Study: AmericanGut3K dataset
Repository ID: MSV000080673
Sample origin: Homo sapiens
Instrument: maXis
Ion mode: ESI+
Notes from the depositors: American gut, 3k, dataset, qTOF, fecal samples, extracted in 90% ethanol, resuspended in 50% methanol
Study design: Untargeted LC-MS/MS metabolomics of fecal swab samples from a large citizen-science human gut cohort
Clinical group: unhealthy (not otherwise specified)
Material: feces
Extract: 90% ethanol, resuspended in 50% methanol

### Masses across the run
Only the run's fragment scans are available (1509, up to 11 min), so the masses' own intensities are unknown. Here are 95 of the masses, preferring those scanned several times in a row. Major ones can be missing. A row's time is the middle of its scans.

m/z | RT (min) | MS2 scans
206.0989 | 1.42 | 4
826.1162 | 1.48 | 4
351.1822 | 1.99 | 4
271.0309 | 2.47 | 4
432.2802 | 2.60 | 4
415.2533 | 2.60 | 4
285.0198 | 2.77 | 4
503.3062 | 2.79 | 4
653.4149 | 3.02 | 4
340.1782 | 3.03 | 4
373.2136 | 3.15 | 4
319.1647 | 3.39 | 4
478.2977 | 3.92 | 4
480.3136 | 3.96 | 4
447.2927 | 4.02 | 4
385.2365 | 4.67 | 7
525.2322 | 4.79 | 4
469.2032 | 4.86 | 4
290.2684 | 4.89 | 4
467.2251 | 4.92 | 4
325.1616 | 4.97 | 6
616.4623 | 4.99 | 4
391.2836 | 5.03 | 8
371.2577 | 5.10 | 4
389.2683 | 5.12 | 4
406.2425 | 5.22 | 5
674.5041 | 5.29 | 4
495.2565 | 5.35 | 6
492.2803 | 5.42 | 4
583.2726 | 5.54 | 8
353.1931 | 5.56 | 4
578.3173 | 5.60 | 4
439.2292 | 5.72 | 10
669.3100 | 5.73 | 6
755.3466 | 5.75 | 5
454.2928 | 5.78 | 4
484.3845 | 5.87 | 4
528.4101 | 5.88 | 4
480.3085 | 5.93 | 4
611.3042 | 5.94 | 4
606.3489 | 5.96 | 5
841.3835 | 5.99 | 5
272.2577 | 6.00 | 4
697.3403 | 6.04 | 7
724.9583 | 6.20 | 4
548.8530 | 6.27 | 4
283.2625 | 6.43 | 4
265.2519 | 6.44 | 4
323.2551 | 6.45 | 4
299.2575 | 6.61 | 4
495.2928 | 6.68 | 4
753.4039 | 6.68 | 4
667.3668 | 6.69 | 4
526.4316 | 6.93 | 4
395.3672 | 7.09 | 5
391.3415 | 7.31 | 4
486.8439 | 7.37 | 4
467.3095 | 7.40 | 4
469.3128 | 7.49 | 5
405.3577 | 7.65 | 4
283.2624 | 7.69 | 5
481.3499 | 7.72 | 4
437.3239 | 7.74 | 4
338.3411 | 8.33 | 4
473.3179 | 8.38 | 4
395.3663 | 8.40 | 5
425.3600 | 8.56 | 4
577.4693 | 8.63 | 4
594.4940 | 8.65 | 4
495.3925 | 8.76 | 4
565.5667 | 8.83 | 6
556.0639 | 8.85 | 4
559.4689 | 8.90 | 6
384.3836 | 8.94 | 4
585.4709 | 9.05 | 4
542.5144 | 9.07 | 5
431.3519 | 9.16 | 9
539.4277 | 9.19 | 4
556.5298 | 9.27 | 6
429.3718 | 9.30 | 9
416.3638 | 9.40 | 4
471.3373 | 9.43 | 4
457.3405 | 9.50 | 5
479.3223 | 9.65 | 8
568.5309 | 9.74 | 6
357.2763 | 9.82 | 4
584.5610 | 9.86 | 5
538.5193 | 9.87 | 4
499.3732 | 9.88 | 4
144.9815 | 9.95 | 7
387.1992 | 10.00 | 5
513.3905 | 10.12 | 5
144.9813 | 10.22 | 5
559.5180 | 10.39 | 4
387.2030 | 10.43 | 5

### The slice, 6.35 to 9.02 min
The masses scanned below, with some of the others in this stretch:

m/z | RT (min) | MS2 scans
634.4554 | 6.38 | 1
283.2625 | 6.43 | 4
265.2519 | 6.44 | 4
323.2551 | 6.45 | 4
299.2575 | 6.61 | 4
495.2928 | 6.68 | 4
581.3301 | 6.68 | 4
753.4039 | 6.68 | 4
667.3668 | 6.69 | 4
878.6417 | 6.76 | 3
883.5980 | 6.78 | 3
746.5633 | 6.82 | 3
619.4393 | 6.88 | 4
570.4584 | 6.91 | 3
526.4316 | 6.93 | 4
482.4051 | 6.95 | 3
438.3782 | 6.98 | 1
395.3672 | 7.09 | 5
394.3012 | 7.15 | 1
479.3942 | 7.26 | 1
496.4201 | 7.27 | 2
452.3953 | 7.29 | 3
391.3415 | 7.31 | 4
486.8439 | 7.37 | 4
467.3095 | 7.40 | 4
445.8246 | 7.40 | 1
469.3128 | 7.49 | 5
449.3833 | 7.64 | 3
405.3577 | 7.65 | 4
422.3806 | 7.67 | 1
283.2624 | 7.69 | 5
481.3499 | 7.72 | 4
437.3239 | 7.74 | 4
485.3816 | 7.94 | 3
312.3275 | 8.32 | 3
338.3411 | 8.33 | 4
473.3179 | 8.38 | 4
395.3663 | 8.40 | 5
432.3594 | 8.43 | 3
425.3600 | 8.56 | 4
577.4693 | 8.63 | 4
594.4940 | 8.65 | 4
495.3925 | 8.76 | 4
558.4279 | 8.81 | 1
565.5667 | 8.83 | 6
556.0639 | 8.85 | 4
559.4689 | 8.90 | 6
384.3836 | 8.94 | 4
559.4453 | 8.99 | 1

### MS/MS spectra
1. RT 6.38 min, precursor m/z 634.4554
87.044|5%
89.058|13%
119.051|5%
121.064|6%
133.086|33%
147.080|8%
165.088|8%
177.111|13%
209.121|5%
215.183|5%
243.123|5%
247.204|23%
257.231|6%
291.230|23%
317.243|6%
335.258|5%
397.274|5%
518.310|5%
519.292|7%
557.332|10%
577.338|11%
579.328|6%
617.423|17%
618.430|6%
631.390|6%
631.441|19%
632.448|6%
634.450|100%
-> [M+NH4]+ of C33H60O10: Nonoxynol-9, CCCCCCCCCc1ccc(OCCOCCOCCOCCOCCOCCOCCOCCOCCO)cc1, or an isomer much like it.
Peak assignments:
  634.450 C33H64NO10+ precursor
  617.423 C33H61O10+ (loss of NH3)
  335.258 C21H35O3+
  291.230 C19H31O2+
  247.204 C17H27O+
  243.123 C15H17NO2+•
  177.111 C8H17O4+
  147.080 C10H11O+
  133.086 C6H13O3+
  121.064 C8H9O+
  89.058 C4H9O2+
  87.044 C4H7O2+
Chance of each structure for C33H60O10 [M+NH4]+:
  Nonoxynol-9, CCCCCCCCCc1ccc(OCCOCCOCCOCCOCCOCCOCCOCCOCCO)cc1 (0.24)
  CCC(C)CC(C)(CC)c1ccc(OCCOCCOCCOCCOCCOCCOCCOCCOCCO)cc1 (0.08)
  CCC(C)CCC(CC)c1ccc(OCCOCCOCCOCCOCCOCCOCCOCCOCCO)cc1 (0.04)
  CCCCCC(C)(CC)c1ccc(OCCOCCOCCOCCOCCOCCOCCOCCOCCO)cc1 (0.03)
  something else (0.61)

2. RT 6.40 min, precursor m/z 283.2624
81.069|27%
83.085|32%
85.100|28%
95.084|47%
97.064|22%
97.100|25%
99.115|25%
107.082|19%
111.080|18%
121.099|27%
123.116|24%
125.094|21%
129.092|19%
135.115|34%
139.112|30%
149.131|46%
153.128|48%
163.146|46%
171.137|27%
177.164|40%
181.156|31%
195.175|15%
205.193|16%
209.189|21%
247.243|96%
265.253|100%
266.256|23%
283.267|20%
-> Composition C18H35O2+; not identified further. Likely class: Fatty Acyls.
Peak assignments:
  265.253 C18H33O+ (loss of H2O)
  209.189 C14H25O+ (loss of C4H10O)
  205.193 C15H25+
  171.137 C10H19O2+
  149.131 C11H17+
  135.115 C10H15+
  125.094 C8H13O+
  123.116 C9H15+
  111.080 C7H11O+
  99.115 C7H15+
  97.100 C7H13+
  97.064 C6H9O+
  95.084 C7H11+
  85.100 C6H13+
  83.085 C6H11+
  81.069 C6H9+

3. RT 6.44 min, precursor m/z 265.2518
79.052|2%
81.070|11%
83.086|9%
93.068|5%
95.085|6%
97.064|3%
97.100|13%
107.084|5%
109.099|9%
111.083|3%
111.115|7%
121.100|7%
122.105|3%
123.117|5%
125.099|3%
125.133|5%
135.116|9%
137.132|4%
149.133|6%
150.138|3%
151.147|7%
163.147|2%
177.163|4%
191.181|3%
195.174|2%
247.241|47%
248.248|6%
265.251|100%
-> Composition C18H33O+; not identified further. Likely class: Fatty Acyls.
Peak assignments:
  265.251 C18H33O+ precursor
  247.241 C18H31+ (loss of H2O)
  195.174 C13H23O+ (loss of C5H10)
  177.163 C13H21+ (loss of C5H12O)
  163.147 C12H19+
  151.147 C11H19+
  137.132 C10H17+
  135.116 C10H15+
  125.133 C9H17+
  121.100 C9H13+
  107.084 C8H11+
  97.100 C7H13+
  97.064 C6H9O+
  95.085 C7H11+
  93.068 C7H9+
  81.070 C6H9+

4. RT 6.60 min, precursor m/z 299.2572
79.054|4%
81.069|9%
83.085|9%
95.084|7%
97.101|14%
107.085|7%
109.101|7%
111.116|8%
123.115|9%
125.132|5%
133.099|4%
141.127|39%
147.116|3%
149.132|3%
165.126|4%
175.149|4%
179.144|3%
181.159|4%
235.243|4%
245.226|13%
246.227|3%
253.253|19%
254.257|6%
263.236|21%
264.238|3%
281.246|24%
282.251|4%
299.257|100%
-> Composition C18H35O3+; not identified further. Likely class: Fatty Acyls.
Peak assignments:
  299.257 C18H35O3+ precursor
  281.246 C18H33O2+ (loss of H2O)
  263.236 C18H31O+ (loss of 2 H2O)
  245.226 C18H29+ (loss of 3 H2O)
  149.132 C11H17+
  147.116 C11H15+
  141.127 C9H17O+
  133.099 C10H13+
  125.132 C9H17+
  123.115 C9H15+
  111.116 C8H15+
  109.101 C8H13+
  107.085 C8H11+
  97.101 C7H13+
  95.084 C7H11+
  83.085 C6H11+
  81.069 C6H9+
  79.054 C6H7+

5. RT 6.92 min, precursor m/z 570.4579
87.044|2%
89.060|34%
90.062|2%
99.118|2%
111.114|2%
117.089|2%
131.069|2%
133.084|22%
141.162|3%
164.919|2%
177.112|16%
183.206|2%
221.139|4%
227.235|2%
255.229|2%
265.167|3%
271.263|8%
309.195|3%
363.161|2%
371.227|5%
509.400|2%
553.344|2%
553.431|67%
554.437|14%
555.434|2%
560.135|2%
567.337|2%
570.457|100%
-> Likely formula C29H60O9 ([M+NH4]+, ion C29H64NO9+). Likely class: Organooxygen compounds.
Peak assignments:
  570.457 C29H64NO9+ precursor
  553.431 C29H61O9+ (loss of NH3)
  371.227 C16H35O9+
  271.263 C17H35O2+
  141.162 C10H21+
  133.084 C6H13O3+
  89.060 C4H9O2+
Chance of each structure for C29H60O9 [M+NH4]+:
  CCCCCCCCCCCCCOCCOCCOCCOCCOCCOCCOCCOCCO (0.33)
  CC(C)CCCCCCCCCCOCCOCCOCCOCCOCCOCCOCCOCCO (0.07)
  something else (0.60)

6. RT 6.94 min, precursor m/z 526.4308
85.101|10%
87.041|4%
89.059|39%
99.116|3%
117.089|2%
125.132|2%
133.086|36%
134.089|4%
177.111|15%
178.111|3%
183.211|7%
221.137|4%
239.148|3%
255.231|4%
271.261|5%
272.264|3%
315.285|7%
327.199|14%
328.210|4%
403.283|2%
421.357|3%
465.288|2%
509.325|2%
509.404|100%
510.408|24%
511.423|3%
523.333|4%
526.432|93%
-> Likely formula C27H56O8 ([M+NH4]+, ion C27H60NO8+). Likely class: Organooxygen compounds.
Peak assignments:
  526.432 C27H60NO8+ precursor
  509.404 C27H57O8+ (loss of NH3)
  327.199 C14H31O8+
  271.261 C17H35O2+
  85.101 C6H13+
Chance of each structure for C27H56O8 [M+NH4]+:
  CCCCCCCCCCCCCOCCOCCOCCOCCOCCOCCOCCO (0.23)
  CC(C)CCCCCCCCCCOCCOCCOCCOCCOCCOCCOCCO (0.16)
  something else (0.61)

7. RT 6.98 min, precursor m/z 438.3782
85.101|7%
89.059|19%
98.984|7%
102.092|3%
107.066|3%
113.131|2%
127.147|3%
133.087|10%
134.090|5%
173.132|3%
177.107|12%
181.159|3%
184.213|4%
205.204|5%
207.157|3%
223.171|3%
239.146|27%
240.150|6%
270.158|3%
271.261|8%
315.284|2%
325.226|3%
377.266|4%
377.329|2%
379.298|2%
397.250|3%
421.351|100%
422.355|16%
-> Likely formula C23H48O6 ([M+NH4]+, ion C23H52NO6+). Likely class: Organooxygen compounds.
Peak assignments:
  421.351 C23H49O6+ (loss of NH3)
  239.146 C10H23O6+
  85.101 C6H13+
Chance of each structure for C23H48O6 [M+NH4]+:
  2-[2-[2-[2-(2-tridecoxyethoxy)ethoxy]ethoxy]ethoxy]ethanol, CCCCCCCCCCCCCOCCOCCOCCOCCOCCO (0.37)
  CCCCCCCCCCC(C)COCCOCCOCCOCCOCCO (in silico) (0.03)
  something else (0.60)

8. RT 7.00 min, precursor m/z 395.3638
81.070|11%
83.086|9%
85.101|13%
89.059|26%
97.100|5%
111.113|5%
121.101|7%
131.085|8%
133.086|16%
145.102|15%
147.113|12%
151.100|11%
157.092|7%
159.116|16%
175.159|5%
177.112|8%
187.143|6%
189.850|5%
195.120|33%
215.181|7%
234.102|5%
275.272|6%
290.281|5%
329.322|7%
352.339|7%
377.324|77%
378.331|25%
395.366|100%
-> By mass alone: 159.116 C12H15+, 133.086 C6H13O3+, 131.085 C10H11+, 121.101 C9H13+, 97.100 C7H13+, 89.059 C4H9O2+, 85.101 C6H13+, 83.086 C6H11+, 81.070 C6H9+.

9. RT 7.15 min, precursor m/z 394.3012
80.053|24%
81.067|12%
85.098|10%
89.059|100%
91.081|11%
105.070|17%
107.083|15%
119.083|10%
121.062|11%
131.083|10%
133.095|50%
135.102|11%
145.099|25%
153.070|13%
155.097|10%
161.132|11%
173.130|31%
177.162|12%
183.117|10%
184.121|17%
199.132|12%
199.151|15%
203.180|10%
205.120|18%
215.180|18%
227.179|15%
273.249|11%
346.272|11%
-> By mass alone: 161.132 C12H17+, 105.070 C8H9+, 89.059 C4H9O2+.

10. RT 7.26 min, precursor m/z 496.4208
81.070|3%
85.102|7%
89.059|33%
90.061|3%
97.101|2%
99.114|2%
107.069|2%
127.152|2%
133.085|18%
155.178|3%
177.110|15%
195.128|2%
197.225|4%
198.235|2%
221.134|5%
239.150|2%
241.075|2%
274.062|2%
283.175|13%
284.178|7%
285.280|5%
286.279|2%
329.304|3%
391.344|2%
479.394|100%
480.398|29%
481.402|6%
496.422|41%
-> Tentatively 3,6,9,12,15,18-Hexaoxadotriacontan-1-ol, CCCCCCCCCCCCCCOCCOCCOCCOCCOCCOCCO or a related isomer (C26H54O7, [M+NH4]+). Likely class: Organooxygen compounds.
Peak assignments:
  496.422 C26H58NO7+ precursor
  479.394 C26H55O7+ (loss of NH3)
  283.175 C12H27O7+
  197.225 C14H29+

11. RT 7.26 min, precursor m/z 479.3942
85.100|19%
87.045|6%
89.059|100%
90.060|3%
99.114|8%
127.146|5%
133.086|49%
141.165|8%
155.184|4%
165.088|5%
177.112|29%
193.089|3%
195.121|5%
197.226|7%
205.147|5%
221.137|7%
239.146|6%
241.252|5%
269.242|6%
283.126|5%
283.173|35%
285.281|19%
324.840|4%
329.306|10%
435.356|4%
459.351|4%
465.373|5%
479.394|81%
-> Appears at about the same time as scan 10, and together they fit one molecule, C26H54O7, as [M+NH4]+ there and [M+H]+ here. That would make the ion C26H55O7+.
Peak assignments:
  479.394 C26H55O7+ precursor
  283.173 C12H27O7+
  241.252 C16H33O+
  239.146 C10H23O6+
  197.226 C14H29+
  195.121 C8H19O5+
  85.100 C6H13+
Chance of each structure for C26H54O7 [M+H]+:
  3,6,9,12,15,18-Hexaoxadotriacontan-1-ol, CCCCCCCCCCCCCCOCCOCCOCCOCCOCCOCCO (0.47)
  something else (0.53)

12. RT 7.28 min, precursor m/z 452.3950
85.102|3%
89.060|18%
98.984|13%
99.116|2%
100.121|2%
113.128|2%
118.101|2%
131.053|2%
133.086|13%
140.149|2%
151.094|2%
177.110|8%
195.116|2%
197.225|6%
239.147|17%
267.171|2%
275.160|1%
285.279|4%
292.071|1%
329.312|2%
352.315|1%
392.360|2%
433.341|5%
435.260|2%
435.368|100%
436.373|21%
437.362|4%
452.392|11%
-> Composition C24H54NO6+; not identified further. Another ion of the same compound would help confirm this.
Peak assignments:
  452.392 C24H54NO6+ precursor
  435.368 C24H51O6+ (loss of NH3)
  239.147 C10H23O6+
  197.225 C14H29+

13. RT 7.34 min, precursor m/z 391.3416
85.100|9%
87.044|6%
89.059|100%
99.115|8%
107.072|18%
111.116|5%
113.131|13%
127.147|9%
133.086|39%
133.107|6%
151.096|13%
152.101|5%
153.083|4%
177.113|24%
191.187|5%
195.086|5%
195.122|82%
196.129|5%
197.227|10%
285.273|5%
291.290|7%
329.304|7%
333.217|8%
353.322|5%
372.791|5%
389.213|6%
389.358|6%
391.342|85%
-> Likely formula C22H46O5 ([M+H]+, ion C22H47O5+). Likely class: Organooxygen compounds.
Peak assignments:
  391.342 C22H47O5+ precursor
  329.304 C20H41O3+ (loss of C2H6O2)
  195.122 C8H19O5+
  151.096 C6H15O4+
  127.147 C9H19+
  111.116 C8H15+
  99.115 C7H15+
  87.044 C4H7O2+
  85.100 C6H13+
Chance of each structure for C22H46O5 [M+H]+:
  2-[2-[2-(2-tetradecoxyethoxy)ethoxy]ethoxy]ethanol, CCCCCCCCCCCCCCOCCOCCOCCOCCO (0.48)
  something else (0.52)

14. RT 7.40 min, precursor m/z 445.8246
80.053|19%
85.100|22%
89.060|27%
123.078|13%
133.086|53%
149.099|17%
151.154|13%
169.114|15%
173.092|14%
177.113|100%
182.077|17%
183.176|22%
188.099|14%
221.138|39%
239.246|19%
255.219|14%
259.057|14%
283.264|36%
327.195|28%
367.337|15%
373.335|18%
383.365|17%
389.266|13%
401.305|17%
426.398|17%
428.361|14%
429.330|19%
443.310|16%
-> By mass alone: 133.086 C6H13O3+, 89.060 C4H9O2+, 85.100 C6H13+.

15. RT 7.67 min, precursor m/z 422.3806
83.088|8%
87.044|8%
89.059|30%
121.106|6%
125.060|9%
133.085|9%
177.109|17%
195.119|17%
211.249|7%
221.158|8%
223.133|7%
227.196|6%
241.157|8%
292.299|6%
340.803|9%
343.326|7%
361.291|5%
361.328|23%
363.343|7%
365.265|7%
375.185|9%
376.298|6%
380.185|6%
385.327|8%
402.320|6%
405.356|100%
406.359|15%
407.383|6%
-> By mass alone: 125.060 C7H9O2+, 89.059 C4H9O2+, 87.044 C4H7O2+.

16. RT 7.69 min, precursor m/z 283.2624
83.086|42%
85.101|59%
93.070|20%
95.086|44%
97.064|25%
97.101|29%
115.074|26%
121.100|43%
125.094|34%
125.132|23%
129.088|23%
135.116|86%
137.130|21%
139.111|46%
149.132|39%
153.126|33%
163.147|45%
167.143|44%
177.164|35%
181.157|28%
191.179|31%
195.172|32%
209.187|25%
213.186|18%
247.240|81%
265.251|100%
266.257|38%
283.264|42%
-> Composition C18H35O2+; not identified further.
Peak assignments:
  283.264 C18H35O2+ precursor
  265.251 C18H33O+ (loss of H2O)
  247.240 C18H31+ (loss of 2 H2O)
  209.187 C14H25O+ (loss of C4H10O)
  181.157 C12H21O+
  167.143 C11H19O+
  153.126 C10H17O+
  149.132 C11H17+
  139.111 C9H15O+
  135.116 C10H15+
  125.132 C9H17+
  121.100 C9H13+
  115.074 C6H11O2+
  97.101 C7H13+
  97.064 C6H9O+
  93.070 C7H9+
  85.101 C6H13+
  83.086 C6H11+

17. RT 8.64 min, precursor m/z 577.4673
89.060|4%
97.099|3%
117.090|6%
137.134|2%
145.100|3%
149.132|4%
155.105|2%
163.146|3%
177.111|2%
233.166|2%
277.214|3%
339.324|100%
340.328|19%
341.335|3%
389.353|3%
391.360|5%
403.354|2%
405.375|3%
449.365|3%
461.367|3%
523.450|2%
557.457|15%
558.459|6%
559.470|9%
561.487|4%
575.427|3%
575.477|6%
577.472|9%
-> Likely formula C32H64O8 ([M+H]+, ion C32H65O8+).
Peak assignments:
  339.324 C22H43O2+
  149.132 C11H17+
  117.090 C6H13O2+
Chance of each structure for C32H64O8 [M+H]+:
  CCCCCCCCCCCCCCCCCC(=O)OCCCCOCCOCCOCCOCCOCCO (0.19)
  CCCCCCCCCCCCCCCCCCCC(=O)OCCOCCOCCOCCOCCOCCO (in silico) (0.13)
  CCCCCCCCC=CCCCCCCCCOCCOCCOCCOCCOCCOCCOCCO (0.03)
  something else (0.65)

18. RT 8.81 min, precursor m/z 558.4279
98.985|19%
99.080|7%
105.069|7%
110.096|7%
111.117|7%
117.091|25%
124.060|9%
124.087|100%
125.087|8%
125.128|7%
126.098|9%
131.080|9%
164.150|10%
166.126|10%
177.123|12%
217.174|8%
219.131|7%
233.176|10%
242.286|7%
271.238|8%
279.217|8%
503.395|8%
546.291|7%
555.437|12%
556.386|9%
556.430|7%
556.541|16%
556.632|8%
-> By mass alone: 117.091 C6H13O2+, 111.117 C8H15+, 110.096 C7H12N+, 105.069 C8H9+, 99.080 C6H11O+.

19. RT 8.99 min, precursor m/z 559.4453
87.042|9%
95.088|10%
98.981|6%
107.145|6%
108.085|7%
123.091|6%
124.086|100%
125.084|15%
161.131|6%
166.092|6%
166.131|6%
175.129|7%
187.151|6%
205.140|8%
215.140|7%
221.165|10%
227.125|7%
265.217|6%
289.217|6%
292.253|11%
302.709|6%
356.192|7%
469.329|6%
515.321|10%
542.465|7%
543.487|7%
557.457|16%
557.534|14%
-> By mass alone: 161.131 C12H17+, 124.086 C6H10N3+, 123.091 C7H11N2+.

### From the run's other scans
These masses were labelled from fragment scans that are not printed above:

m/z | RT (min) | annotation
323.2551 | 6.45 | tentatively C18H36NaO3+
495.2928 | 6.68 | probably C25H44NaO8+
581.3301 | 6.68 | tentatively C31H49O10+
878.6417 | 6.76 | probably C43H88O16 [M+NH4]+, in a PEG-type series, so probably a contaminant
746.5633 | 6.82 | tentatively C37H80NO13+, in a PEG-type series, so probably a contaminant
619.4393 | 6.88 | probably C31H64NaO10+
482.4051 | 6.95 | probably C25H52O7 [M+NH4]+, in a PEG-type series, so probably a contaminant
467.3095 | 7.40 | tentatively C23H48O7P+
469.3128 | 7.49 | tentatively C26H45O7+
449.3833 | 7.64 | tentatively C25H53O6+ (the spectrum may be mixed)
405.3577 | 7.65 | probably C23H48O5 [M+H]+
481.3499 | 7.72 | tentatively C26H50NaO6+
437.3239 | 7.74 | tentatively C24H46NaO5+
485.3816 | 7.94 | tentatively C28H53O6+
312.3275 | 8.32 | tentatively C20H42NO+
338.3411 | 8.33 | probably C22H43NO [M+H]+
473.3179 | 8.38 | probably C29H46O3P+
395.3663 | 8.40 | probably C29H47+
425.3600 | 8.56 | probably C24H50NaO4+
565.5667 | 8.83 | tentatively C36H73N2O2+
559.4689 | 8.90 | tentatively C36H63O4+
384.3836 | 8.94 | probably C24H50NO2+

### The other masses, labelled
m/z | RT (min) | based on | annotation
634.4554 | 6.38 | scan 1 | Nonoxynol-9 or an isomer, C33H60O10 [M+NH4]+, usually a lab contaminant
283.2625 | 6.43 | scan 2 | C18H35O2+
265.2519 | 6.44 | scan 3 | C18H33O+
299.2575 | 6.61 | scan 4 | C18H35O3+
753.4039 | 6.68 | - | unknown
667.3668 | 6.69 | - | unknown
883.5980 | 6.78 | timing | probably [M+Na]+ of the molecule that gives 878.6417 (C43H88O16), in a PEG-type series, so probably a contaminant
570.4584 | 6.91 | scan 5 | probably C29H60O9 [M+NH4]+, in a PEG-type series, so probably a contaminant
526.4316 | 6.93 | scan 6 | probably C27H56O8 [M+NH4]+, in a PEG-type series, so probably a contaminant
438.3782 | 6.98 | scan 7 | probably C23H48O6 [M+NH4]+, in a PEG-type series, so probably a contaminant
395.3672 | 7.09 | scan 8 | unknown
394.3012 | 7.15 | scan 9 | unknown
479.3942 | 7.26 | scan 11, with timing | probably [M+H]+ of the molecule that gives 496.4201 (tentatively 3,6,9,12,15,18-Hexaoxadotriacontan-1-ol or an isomer), usually a lab contaminant
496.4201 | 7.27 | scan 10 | tentatively 3,6,9,12,15,18-Hexaoxadotriacontan-1-ol or an isomer, C26H54O7 [M+NH4]+, usually a lab contaminant
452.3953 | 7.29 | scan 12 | probably C24H54NO6+
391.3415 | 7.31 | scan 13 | probably C22H46O5 [M+H]+
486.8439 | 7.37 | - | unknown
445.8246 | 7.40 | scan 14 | unknown
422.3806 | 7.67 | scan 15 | unknown
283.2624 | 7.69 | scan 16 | C18H35O2+
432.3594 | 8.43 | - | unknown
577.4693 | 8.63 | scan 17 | probably C32H64O8 [M+H]+
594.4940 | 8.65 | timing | probably [M+NH4]+ of the molecule that gives 577.4693 (C32H64O8)
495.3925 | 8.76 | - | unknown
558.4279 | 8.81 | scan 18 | unknown
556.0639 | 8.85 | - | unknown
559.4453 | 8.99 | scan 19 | unknown

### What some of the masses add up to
- At 6.76 min, 2 masses probably come from one molecule, C43H88O16, in a PEG-type series, so probably a contaminant: 878.6417 [M+NH4]+ and 883.5980 [M+Na]+.
- At 7.27 min, 2 masses probably come from one molecule, tentatively 3,6,9,12,15,18-Hexaoxadotriacontan-1-ol or an isomer (C26H54O7), usually a lab contaminant: 496.4201 [M+NH4]+ and 479.3942 [M+H]+.
- At 8.63 min, 2 masses probably come from one molecule, C32H64O8: 577.4693 [M+H]+ and 594.4940 [M+NH4]+.